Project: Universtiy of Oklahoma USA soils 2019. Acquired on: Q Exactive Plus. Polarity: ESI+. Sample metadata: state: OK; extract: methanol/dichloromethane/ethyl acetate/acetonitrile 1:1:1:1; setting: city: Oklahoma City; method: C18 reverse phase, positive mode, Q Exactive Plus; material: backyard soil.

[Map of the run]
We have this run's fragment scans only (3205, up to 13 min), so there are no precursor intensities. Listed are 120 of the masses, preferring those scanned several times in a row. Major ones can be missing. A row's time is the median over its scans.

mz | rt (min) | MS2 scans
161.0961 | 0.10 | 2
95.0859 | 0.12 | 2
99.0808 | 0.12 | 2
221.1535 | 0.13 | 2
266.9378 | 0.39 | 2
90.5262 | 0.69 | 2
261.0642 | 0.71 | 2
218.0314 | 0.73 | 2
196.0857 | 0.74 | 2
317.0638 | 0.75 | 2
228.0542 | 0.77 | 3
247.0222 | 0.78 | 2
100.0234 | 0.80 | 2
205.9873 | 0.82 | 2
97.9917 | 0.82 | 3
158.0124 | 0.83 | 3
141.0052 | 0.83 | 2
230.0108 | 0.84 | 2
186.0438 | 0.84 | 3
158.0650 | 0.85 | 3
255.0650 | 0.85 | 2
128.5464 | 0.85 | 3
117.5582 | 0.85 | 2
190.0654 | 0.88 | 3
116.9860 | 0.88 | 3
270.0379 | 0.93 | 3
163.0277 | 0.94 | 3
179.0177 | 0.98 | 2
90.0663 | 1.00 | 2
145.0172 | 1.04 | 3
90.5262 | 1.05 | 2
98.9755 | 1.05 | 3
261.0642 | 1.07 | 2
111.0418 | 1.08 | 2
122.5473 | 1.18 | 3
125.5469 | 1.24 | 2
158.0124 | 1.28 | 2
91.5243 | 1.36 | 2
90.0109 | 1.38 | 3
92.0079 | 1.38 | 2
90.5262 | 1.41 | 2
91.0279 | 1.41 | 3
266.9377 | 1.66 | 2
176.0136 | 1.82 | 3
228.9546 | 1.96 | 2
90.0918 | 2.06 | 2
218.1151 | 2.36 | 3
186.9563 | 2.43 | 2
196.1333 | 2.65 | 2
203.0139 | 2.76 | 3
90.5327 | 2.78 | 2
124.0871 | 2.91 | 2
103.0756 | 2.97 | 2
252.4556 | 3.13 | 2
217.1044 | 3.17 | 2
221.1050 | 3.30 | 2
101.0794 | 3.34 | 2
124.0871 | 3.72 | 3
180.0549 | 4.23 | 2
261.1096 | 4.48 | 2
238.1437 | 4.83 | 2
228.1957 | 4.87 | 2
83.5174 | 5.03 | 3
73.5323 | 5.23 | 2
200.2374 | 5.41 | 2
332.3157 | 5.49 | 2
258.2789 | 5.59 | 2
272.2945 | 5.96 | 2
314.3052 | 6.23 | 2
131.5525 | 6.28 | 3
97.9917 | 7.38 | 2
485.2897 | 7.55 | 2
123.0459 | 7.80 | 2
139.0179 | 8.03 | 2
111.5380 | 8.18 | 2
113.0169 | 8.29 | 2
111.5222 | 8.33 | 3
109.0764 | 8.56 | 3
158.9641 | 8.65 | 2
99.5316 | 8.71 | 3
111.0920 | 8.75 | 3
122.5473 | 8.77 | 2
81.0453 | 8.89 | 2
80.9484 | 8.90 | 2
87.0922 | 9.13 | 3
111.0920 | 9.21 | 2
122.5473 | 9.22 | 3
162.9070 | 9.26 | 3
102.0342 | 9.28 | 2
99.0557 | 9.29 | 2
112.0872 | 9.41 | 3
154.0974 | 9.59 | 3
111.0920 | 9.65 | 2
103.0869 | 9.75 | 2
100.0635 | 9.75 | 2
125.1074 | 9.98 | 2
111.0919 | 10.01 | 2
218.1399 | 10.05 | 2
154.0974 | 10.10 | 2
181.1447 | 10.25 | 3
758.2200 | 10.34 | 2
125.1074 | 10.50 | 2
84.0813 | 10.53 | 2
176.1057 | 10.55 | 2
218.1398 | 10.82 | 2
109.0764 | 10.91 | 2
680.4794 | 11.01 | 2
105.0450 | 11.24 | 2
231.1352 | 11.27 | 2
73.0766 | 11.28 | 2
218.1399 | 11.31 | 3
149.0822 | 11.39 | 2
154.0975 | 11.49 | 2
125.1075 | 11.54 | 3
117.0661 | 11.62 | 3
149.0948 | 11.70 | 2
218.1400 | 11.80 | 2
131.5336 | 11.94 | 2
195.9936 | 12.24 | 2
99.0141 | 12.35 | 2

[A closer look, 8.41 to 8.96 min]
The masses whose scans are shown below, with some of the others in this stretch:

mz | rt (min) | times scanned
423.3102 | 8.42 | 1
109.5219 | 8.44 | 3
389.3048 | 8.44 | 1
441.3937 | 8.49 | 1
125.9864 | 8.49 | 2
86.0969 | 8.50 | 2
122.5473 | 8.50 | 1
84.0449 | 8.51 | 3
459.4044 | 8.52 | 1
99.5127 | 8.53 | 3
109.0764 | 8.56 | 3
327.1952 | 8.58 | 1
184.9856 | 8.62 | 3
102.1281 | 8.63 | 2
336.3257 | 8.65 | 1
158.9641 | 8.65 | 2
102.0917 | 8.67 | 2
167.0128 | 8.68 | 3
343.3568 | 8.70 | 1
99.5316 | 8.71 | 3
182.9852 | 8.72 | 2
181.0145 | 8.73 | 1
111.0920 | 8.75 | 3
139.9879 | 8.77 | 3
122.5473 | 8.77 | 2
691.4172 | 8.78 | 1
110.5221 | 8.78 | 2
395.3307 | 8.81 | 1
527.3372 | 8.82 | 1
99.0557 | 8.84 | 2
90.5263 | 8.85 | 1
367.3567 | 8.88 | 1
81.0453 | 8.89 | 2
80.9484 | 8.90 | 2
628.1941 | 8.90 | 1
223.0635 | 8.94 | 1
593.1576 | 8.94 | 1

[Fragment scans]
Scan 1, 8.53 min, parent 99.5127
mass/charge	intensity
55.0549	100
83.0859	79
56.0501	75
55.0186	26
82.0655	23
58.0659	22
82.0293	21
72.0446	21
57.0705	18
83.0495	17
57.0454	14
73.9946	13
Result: Formula: undetermined. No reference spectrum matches.

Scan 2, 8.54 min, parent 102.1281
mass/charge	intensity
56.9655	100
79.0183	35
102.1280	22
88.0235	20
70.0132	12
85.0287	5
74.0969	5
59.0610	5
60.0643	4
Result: Ion formula C6H16N+; adduct and structure open. A better scan would help confirm this. Much of the strong signal is not assigned to this ion.

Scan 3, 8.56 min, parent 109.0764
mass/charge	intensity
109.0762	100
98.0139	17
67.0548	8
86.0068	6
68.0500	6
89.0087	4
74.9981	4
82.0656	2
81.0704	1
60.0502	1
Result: Ion formula C6H9N2+; adduct and structure open.

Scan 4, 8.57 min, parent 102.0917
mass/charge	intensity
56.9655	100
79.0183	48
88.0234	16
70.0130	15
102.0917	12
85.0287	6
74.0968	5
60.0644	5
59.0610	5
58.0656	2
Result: Tentative composition C5H12NO+. May be an in-source fragment. Much of the strong signal is not assigned to this ion.

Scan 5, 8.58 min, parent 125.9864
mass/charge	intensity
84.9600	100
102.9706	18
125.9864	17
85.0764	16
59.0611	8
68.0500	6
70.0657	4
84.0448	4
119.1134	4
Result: Likely inorganic or metal-containing ion. A better scan would help confirm this.

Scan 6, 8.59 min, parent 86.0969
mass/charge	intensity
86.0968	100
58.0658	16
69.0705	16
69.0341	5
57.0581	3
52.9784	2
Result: Likely formula C5H11N ([M+H]+, ion C5H12N+).
Peaks:
  58.0658 C3H8N+ loss of C2H4
  69.0705 C5H9+ loss of NH3
  86.0968 precursor
Candidates for C5H11N [M+H]+, with the chance of each:
  Piperidine, C1CCNCC1 40%
  3-methylbutan-1-imine, CC(C)CC=N 10%
  2-methylbutan-1-imine, CCC(C)C=N 4%
  not listed 46%

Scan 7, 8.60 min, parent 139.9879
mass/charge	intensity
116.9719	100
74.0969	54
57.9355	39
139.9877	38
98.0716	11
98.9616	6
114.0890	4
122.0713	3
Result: Likely inorganic or metal-containing ion. A better scan would help confirm this.

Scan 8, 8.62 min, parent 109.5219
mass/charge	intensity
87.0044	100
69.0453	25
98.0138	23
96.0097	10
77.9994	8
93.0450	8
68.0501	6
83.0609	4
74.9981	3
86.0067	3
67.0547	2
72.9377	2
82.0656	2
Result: Formula: undetermined. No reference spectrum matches.

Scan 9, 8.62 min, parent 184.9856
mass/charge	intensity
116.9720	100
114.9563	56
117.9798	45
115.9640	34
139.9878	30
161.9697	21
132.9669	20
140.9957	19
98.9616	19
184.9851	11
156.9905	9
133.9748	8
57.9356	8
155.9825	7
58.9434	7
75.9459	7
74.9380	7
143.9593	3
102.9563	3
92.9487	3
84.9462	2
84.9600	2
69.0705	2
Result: Likely inorganic or metal-containing ion.

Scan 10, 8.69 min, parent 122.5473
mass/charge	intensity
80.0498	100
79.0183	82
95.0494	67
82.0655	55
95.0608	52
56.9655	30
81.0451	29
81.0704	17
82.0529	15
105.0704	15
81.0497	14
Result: Formula: undetermined. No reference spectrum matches.

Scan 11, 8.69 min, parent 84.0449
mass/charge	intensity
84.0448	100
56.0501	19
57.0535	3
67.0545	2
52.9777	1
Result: Ion formula C4H6NO+; adduct and structure open. A better scan would help confirm this.
Peaks:
  56.0501 C3H6N+ loss of CO
  84.0448 precursor

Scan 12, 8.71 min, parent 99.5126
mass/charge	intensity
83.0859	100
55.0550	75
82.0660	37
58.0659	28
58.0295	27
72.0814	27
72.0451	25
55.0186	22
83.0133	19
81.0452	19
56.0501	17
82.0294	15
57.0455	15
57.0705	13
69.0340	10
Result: Formula: undetermined. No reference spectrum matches.

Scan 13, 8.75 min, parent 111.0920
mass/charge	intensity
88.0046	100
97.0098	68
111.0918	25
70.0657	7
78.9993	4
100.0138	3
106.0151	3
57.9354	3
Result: Ion formula C6H11N2+; adduct and structure open. A better scan would help confirm this. Much of the strong signal is not assigned to this ion.

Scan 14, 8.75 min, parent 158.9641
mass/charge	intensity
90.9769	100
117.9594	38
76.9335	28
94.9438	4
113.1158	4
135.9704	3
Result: Likely salt cluster ion.

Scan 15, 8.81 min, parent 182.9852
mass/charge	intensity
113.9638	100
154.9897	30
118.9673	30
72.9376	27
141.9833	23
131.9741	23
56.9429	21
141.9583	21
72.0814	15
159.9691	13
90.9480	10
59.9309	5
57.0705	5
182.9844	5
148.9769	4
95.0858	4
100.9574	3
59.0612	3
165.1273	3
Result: Likely inorganic or metal-containing ion.

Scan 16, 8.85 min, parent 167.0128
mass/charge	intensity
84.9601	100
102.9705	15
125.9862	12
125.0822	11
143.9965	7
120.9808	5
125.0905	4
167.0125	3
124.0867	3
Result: Likely inorganic or metal-containing ion.

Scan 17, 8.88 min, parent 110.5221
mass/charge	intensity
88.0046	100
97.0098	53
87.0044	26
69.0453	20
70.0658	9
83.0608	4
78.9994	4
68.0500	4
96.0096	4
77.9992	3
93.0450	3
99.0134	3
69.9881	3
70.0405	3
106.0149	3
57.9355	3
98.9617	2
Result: Formula: undetermined. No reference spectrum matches.

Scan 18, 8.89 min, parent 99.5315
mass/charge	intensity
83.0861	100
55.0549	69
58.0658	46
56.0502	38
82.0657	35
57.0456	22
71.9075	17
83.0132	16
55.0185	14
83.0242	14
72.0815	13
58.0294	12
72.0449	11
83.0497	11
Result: Formula: undetermined. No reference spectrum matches.

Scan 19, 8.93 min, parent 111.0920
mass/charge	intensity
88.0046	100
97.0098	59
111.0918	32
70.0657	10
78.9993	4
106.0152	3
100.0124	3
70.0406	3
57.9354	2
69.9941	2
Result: Ion formula C6H11N2+; adduct and structure open. A better scan would help confirm this. Much of the strong signal is not assigned to this ion.

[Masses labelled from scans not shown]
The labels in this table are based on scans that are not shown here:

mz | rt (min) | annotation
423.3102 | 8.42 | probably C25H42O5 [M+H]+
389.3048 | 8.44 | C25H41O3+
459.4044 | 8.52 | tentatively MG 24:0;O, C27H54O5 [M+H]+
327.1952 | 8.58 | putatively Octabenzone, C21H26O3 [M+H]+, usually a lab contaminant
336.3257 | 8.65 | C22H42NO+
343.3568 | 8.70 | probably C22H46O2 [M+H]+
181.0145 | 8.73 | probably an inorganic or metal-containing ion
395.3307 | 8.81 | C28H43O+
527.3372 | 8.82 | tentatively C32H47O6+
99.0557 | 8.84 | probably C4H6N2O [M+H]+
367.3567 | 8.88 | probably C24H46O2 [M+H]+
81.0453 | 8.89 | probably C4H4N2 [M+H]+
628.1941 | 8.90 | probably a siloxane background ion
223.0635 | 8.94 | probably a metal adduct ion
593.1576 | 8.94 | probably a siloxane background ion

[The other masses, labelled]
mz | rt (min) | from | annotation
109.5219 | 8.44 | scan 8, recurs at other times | unknown (perhaps background, or a peak's tail)
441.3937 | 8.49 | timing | probably [M+H-H2O]+ of the molecule that gives 459.4044 (tentatively MG 24:0;O)
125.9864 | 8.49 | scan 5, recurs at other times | probably an inorganic or metal-containing ion (perhaps background, or a peak's tail)
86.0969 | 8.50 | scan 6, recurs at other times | probably C5H11N [M+H]+ (perhaps background, or a peak's tail)
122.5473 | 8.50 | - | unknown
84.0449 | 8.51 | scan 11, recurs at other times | probably C4H6NO+ (perhaps background, or a peak's tail)
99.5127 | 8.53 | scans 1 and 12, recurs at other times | unknown (perhaps background, or a peak's tail)
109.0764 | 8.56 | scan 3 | probably C6H9N2+
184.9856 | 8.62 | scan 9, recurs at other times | probably an inorganic or metal-containing ion (perhaps background, or a peak's tail)
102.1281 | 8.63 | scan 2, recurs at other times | probably C6H16N+ (the spectrum may be mixed) (perhaps background, or a peak's tail)
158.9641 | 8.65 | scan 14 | probably a salt cluster ion
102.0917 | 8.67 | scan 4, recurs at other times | tentatively C5H12NO+ (the spectrum may be mixed) (perhaps background, or a peak's tail)
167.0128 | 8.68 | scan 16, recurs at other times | probably an inorganic or metal-containing ion (perhaps background, or a peak's tail)
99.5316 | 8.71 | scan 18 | unknown
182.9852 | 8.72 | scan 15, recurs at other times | probably an inorganic or metal-containing ion (perhaps background, or a peak's tail)
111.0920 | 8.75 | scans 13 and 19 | probably C6H11N2+ (the spectrum may be mixed)
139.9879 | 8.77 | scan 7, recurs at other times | probably an inorganic or metal-containing ion (perhaps background, or a peak's tail)
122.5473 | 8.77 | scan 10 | unknown
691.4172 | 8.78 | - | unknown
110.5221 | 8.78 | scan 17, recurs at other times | unknown (perhaps background, or a peak's tail)
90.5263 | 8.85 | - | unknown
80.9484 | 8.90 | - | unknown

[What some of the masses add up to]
- At 8.52 min, 2 masses probably come from one molecule, tentatively MG 24:0;O (C27H54O5): 459.4044 [M+H]+ and 441.3937 [M+H-H2O]+.